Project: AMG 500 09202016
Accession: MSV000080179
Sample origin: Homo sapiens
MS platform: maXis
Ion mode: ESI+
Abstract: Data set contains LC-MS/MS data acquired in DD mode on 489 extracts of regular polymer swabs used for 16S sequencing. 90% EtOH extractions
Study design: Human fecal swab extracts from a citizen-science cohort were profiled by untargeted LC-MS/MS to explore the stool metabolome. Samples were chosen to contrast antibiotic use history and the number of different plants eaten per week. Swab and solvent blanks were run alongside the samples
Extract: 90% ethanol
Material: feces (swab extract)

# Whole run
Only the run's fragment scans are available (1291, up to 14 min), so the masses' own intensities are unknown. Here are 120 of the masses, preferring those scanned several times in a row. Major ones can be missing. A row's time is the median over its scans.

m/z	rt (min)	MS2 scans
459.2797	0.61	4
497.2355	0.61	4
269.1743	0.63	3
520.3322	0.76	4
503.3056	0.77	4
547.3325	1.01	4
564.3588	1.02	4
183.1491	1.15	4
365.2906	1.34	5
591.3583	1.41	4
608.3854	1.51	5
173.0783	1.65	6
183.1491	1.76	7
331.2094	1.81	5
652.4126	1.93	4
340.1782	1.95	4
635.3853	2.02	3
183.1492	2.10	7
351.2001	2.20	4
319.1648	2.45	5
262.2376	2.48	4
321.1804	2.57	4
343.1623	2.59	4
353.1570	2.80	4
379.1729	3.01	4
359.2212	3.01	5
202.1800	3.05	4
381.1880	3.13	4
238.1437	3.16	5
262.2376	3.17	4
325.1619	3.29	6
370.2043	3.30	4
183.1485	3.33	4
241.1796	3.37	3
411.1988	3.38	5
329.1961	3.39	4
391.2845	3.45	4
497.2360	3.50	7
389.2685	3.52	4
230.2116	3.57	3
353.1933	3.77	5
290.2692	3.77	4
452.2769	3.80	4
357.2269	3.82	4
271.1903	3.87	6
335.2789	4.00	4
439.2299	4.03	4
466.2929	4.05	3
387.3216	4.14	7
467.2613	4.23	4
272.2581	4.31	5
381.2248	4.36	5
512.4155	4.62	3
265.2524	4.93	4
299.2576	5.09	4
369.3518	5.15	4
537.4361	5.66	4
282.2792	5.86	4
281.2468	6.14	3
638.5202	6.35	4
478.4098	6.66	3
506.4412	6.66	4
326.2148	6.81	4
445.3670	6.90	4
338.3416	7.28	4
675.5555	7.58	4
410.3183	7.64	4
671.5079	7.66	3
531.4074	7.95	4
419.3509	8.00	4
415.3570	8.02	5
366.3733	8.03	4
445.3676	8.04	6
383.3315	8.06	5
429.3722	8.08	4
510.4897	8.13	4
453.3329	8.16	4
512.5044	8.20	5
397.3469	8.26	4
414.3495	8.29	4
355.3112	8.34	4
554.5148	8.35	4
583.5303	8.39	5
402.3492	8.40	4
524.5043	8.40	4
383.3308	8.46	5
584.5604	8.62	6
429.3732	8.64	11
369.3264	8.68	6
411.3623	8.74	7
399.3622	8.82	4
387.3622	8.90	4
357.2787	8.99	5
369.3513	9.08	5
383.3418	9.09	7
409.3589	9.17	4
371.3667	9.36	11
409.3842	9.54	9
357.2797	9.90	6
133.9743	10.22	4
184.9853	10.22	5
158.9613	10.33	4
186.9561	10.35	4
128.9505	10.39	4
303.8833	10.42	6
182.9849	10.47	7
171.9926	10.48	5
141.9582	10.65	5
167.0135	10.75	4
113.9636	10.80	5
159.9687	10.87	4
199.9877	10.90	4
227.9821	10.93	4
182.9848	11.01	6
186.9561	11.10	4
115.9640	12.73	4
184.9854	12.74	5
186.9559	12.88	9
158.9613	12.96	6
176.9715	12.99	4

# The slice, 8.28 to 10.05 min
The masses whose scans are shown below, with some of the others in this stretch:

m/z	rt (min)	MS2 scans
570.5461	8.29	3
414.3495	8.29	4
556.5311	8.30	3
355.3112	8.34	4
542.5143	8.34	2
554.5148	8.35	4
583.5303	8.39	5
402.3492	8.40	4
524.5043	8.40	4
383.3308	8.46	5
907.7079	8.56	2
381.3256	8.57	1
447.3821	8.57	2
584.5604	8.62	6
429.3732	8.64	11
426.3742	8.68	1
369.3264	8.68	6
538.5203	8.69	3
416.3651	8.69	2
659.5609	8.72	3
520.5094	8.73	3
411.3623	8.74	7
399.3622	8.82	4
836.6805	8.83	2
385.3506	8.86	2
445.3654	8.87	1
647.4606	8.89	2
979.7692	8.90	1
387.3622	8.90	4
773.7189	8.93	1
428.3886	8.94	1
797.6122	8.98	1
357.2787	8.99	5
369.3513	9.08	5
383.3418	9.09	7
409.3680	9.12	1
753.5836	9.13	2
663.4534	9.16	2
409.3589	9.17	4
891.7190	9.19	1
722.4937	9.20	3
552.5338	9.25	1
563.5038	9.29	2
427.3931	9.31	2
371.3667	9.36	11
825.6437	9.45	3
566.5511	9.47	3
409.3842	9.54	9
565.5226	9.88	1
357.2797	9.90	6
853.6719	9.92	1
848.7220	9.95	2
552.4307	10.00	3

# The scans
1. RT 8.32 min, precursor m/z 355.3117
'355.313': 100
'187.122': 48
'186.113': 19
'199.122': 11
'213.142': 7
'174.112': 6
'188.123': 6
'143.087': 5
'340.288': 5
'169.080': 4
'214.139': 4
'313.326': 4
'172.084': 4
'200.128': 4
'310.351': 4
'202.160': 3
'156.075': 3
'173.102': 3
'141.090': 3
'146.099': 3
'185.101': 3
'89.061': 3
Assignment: Formula: undetermined. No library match.

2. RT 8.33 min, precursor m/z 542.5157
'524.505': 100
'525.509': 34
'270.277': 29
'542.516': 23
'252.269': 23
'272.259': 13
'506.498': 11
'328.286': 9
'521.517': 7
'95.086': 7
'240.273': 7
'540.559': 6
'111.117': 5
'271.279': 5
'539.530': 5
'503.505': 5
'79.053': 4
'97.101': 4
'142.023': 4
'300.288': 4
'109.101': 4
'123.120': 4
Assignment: Tentatively the lipid Cer 33:0;O3 (C33H67NO4, [M+H]+). This scan alone may not settle the call.
Peak assignments: 542.516 C33H68NO4+ (precursor); 524.505 C33H66NO3+; 328.286 C19H38NO3+; 272.259 C16H34NO2+; 252.269 C17H34N+; 111.117 C8H15+; 97.101 C7H13+; 95.086 C7H11+

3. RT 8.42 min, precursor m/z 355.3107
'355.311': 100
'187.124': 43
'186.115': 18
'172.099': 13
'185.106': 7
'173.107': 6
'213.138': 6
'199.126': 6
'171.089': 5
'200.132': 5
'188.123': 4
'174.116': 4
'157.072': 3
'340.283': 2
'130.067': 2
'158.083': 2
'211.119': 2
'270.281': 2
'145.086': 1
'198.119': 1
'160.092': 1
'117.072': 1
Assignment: Ranked ion formulas (unconfirmed): C24H39N2+ 0.51. Top candidate: [M+H]+ of C24H38N2. Assuming C24H39N2+: assigned product ions: 213.138 C14H17N2+, 187.124 C12H15N2+, 173.107 C11H13N2+. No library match.

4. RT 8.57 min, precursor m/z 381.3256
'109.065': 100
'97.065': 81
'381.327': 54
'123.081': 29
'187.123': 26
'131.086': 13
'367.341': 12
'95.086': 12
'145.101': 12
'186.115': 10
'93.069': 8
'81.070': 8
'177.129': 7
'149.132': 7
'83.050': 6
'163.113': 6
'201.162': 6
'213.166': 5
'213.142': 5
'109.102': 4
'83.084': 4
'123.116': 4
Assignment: By mass alone: 149.132 C11H17+, 145.101 C11H13+, 131.086 C10H11+, 123.081 C8H11O+, 109.065 C7H9O+, 97.065 C6H9O+, 95.086 C7H11+, 93.069 C7H9+, 81.070 C6H9+. Formula: undetermined. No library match.

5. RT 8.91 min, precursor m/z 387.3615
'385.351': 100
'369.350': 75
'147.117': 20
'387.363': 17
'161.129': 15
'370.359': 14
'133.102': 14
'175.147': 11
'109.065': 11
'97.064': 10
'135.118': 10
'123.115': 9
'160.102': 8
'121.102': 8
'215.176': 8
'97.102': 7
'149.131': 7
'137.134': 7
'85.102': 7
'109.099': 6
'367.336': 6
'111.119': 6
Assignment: Likely formula C27H46O ([M+H]+, ion C27H47O+).
Peak assignments: 387.363 C27H47O+ (precursor); 370.359 C27H46+•; 369.350 C27H45+; 147.117 C11H15+; 133.102 C10H13+; 121.102 C9H13+; 109.065 C7H9O+; 97.064 C6H9O+; 85.102 C6H13+

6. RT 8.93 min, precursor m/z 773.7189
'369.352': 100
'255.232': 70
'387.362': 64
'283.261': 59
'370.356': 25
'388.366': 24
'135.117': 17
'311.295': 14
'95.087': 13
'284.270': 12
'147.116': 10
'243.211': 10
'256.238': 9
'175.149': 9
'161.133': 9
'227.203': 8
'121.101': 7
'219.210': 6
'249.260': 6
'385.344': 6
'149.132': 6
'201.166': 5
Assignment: Comes out with scan 5, and the two masses fit one molecule, C27H46O, as [M+H]+ there and [2M+H]+ here. Going by this scan only: Possibly a dimer of the ion at 387.362. By mass alone: 149.132 C11H17+, 135.117 C10H15+, 121.101 C9H13+. Formula: undetermined. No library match.

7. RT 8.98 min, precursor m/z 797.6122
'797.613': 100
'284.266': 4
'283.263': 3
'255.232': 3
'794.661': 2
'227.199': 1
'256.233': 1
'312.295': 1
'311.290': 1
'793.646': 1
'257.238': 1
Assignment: Best ion formula, uncertain: C44H86NaO10+. This ion alone may not settle the call.

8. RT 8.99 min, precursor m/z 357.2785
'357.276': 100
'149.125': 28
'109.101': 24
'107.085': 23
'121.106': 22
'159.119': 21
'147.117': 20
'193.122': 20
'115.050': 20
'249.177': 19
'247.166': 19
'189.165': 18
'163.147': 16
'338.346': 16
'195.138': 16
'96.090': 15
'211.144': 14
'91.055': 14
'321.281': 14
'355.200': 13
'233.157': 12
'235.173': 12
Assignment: By mass alone: 147.117 C11H15+, 115.050 C4H7N2O2+, 109.101 C8H13+, 107.085 C8H11+. Formula: undetermined. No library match.

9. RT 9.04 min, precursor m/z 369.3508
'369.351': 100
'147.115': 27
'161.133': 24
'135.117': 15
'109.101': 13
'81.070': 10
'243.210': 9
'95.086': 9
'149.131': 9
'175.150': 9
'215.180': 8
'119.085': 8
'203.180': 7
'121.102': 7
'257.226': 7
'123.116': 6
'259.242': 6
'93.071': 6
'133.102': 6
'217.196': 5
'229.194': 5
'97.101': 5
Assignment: [M+H-H2O]+ of C27H46O; best candidate, uncertain: Cholesterol, CC(C)CCCC(C)C1CCC2C3CC=C4CC(O)CCC4(C)C3CCC12C.
Chance of each structure for C27H46O [M+H-H2O]+: Cholesterol, CC(C)CCCC(C)C1CCC2C3CC=C4CC(O)CCC4(C)C3CCC12C, p=0.61; none of these, p=0.39
Peak assignments: 369.351 C27H45+ (precursor); 259.242 C19H31+; 257.226 C19H29+; 229.194 C17H25+; 217.196 C16H25+; 215.180 C16H23+; 203.180 C15H23+; 161.133 C12H17+; 135.117 C10H15+; 133.102 C10H13+; 121.102 C9H13+; 119.085 C9H11+; 109.101 C8H13+; 97.101 C7H13+; 95.086 C7H11+; 81.070 C6H9+

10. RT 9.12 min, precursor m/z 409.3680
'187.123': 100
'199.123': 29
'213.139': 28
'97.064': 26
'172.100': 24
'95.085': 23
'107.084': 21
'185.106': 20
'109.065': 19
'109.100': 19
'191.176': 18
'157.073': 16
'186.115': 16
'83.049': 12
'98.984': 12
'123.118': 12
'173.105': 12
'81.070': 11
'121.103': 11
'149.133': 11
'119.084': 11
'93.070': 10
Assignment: By mass alone: 149.133 C11H17+, 109.065 C7H9O+, 93.070 C7H9+, 81.070 C6H9+. Formula: undetermined. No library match.

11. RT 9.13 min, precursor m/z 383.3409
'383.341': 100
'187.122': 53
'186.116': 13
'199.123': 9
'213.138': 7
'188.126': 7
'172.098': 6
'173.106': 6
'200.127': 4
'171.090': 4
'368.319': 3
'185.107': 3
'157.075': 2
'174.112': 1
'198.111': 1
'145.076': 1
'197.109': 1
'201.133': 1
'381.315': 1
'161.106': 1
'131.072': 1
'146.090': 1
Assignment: Best ion formula, uncertain: C26H43N2+.
Peak assignments: 383.341 C26H43N2+ (precursor); 213.138 C14H17N2+; 199.123 C13H15N2+; 187.122 C12H15N2+; 186.116 C12H14N2+•; 185.107 C12H13N2+

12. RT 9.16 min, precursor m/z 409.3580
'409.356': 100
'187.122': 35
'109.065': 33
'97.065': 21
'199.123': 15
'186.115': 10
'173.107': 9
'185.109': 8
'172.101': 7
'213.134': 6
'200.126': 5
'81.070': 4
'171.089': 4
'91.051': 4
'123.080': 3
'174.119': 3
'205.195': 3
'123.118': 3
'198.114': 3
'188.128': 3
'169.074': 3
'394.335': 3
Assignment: By mass alone: 173.107 C11H13N2+, 109.065 C7H9O+, 97.065 C6H9O+, 81.070 C6H9+. Formula: undetermined. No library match.

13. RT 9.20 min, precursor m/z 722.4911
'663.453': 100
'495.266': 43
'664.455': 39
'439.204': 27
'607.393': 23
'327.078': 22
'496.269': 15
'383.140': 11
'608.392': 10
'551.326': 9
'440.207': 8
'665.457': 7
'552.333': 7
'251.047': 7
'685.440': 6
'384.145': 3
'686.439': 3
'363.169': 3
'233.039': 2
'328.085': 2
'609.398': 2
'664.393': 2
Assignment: Best ion formula, uncertain: C44H69NO5P+.
Peak assignments: 663.453 C42H64O4P+; 551.326 C34H48O4P+; 495.266 C30H40O4P+; 439.204 C26H32O4P+; 383.140 C22H24O4P+; 327.078 C18H16O4P+; 251.047 C12H12O4P+

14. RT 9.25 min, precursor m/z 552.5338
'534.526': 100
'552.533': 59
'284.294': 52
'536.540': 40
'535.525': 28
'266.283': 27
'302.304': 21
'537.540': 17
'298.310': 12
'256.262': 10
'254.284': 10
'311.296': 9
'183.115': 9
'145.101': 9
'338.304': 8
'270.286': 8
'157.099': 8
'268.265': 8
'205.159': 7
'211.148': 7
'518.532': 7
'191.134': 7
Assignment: Tentatively the lipid Cer 35:1;O2 (C35H69NO3, [M+H]+).
Peak assignments: 552.533 C35H70NO3+ (precursor); 534.526 C35H68NO2+; 338.304 C21H40NO2+; 298.310 C19H40NO+; 284.294 C18H38NO+; 254.284 C17H36N+; 205.159 C14H21O+; 145.101 C11H13+

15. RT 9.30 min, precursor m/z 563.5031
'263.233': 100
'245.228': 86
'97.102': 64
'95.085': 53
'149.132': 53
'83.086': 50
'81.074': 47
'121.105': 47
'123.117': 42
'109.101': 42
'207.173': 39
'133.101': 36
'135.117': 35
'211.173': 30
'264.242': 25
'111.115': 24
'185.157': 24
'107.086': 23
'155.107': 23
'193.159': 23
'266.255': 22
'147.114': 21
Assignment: Best ion formula, uncertain: C36H67O4+.

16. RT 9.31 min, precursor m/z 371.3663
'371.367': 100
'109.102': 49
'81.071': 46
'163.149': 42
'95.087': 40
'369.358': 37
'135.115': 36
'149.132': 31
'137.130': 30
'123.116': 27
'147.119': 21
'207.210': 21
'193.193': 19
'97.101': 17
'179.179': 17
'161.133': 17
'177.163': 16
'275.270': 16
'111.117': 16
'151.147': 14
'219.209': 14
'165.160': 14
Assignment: The ion is C27H47+. This scan alone may not settle the call.
Peak assignments: 371.367 C27H47+ (precursor); 207.210 C15H27+; 179.179 C13H23+; 163.149 C12H19+; 161.133 C12H17+; 151.147 C11H19+; 149.132 C11H17+; 123.116 C9H15+; 111.117 C8H15+; 109.102 C8H13+; 97.101 C7H13+; 81.071 C6H9+

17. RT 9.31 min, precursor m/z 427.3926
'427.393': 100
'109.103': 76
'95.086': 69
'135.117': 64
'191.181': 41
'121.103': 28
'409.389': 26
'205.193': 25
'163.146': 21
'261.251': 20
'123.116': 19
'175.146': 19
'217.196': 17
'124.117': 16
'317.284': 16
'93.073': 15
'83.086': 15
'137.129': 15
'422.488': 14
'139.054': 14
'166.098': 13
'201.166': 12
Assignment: The ion is C30H51O+. Some main peaks are unassigned, so the spectrum may be mixed.

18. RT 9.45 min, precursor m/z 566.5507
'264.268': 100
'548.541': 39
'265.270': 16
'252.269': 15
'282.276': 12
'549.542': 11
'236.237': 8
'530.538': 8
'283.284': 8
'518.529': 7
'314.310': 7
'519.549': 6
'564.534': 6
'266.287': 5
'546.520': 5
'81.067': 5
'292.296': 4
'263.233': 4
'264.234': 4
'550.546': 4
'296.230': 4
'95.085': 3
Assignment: Tentatively the lipid Cer 36:1;O2 (C36H71NO3, [M+H]+). This scan alone may not settle the call.
Peak assignments: 548.541 C36H70NO2+; 518.529 C35H68NO+; 264.268 C18H34N+; 252.269 C17H34N+; 236.237 C16H30N+

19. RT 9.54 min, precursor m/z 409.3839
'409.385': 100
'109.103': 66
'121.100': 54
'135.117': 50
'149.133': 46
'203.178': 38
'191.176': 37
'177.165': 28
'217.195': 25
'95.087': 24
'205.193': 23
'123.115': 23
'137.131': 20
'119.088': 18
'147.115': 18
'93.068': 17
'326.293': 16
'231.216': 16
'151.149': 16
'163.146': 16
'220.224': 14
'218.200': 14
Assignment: The ion is C30H49+. This scan alone may not settle the call.

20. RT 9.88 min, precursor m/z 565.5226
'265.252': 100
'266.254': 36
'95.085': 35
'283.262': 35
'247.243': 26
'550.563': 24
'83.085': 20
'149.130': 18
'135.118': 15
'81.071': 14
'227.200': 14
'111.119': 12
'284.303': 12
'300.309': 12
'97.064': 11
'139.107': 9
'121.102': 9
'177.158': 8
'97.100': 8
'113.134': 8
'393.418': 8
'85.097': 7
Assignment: By mass alone: 95.085 C7H11+. Formula: undetermined. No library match.

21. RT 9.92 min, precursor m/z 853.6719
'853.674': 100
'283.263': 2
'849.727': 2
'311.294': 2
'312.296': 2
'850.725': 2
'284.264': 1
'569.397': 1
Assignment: The ion is C48H94NaO10+. This ion alone may not settle the call.

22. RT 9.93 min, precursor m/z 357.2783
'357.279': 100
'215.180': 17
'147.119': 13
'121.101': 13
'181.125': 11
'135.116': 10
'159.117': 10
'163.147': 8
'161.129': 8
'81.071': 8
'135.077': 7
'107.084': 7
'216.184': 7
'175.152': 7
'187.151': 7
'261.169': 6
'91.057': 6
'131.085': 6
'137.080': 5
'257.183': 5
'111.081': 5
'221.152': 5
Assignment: The ion is C24H37O2+.

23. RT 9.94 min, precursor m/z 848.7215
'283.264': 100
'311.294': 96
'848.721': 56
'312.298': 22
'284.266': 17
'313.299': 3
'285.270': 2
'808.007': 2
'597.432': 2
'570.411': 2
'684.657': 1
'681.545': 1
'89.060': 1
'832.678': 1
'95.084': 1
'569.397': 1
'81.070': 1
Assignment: [M+NH4]+ of C48H94O10; a weak lead is CCCCCCCCCCCCCCCCCC(=O)OCCOCCOCCOCCOCCOCCOCCOC(=O)CCCCCCCCCCCCCCC or something close to it.
Chance of each structure for C48H94O10 [M+NH4]+: CCCCCCCCCCCCCCCCCC(=O)OCCOCCOCCOCCOCCOCCOCCOC(=O)CCCCCCCCCCCCCCC, p=0.44; none of these, p=0.56
Peak assignments: 848.721 C48H98NO10+ (precursor); 311.294 C20H39O2+; 283.264 C18H35O2+

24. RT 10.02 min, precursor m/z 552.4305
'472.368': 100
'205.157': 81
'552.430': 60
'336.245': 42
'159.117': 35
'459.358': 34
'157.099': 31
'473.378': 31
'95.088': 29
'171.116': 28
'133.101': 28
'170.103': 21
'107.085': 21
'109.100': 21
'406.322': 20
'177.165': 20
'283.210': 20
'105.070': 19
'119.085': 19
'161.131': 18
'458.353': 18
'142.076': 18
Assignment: By mass alone: 170.103 C6H12N5O+, 159.117 C12H15+, 133.101 C10H13+, 119.085 C9H11+, 109.100 C8H13+, 105.070 C8H9+. Formula: undetermined. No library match.

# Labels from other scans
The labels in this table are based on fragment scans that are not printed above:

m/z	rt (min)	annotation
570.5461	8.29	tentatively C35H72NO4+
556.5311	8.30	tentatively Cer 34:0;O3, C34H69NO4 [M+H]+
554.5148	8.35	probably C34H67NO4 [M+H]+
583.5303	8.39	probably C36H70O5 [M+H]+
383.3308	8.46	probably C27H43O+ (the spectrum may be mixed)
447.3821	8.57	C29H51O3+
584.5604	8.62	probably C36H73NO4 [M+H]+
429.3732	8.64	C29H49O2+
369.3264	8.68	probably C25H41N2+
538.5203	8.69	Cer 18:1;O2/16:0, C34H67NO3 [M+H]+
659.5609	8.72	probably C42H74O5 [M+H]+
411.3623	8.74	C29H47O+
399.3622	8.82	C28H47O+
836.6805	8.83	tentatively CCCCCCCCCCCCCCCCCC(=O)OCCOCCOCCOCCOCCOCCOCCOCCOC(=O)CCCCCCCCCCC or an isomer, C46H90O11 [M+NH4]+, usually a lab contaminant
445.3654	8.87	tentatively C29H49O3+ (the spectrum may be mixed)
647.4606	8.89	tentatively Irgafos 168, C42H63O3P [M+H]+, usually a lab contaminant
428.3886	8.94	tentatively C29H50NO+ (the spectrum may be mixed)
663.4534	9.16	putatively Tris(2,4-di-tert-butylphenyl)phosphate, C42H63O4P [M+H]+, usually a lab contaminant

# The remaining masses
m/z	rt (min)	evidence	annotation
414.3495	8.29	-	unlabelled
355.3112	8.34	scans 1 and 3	unlabelled
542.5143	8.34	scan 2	tentatively Cer 33:0;O3, C33H67NO4 [M+H]+
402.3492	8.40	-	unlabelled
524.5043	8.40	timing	probably [M+H-H2O]+ of the molecule that gives 542.5143 (tentatively Cer 33:0;O3)
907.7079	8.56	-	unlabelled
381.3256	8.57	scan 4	unlabelled
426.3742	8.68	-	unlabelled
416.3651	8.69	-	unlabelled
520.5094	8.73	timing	probably [M+H-H2O]+ of the molecule that gives 538.5203 (Cer 18:1;O2/16:0)
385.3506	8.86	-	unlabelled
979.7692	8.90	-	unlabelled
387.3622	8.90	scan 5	probably C27H46O [M+H]+
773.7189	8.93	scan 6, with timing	probably [2M+H]+ of the molecule that gives 387.3622 (C27H46O)
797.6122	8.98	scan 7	tentatively C44H86NaO10+
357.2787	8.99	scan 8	unlabelled
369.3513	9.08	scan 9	tentatively Cholesterol, C27H46O [M+H-H2O]+
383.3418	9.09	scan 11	tentatively C26H43N2+
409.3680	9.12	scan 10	unlabelled
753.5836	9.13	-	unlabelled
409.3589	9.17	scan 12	unlabelled
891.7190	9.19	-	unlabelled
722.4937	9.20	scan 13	tentatively C44H69NO5P+
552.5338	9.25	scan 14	tentatively Cer 35:1;O2, C35H69NO3 [M+H]+
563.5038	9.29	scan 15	tentatively C36H67O4+
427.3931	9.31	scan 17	probably C30H51O+ (the spectrum may be mixed)
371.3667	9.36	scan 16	probably C27H47+
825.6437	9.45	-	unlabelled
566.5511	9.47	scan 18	tentatively Cer 36:1;O2, C36H71NO3 [M+H]+
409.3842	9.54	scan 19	probably C30H49+
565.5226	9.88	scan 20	unlabelled
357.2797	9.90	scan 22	probably C24H37O2+
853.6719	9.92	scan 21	probably C48H94NaO10+
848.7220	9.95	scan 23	tentatively CCCCCCCCCCCCCCCCCC(=O)OCCOCCOCCOCCOCCOCCOCCOC(=O)CCCCCCCCCCCCCCC or an isomer, C48H94O10 [M+NH4]+, usually a lab contaminant
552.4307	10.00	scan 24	unlabelled

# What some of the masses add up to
- At 8.34 min, 2 masses probably come from one molecule, tentatively Cer 33:0;O3 (C33H67NO4): 542.5143 [M+H]+ and 524.5043 [M+H-H2O]+.
- At 8.69 min, 2 masses probably come from one molecule, Cer 18:1;O2/16:0 (C34H67NO3): 538.5203 [M+H]+ and 520.5094 [M+H-H2O]+.
- At 8.90 min, 2 masses probably come from one molecule, C27H46O: 387.3622 [M+H]+ and 773.7189 [2M+H]+.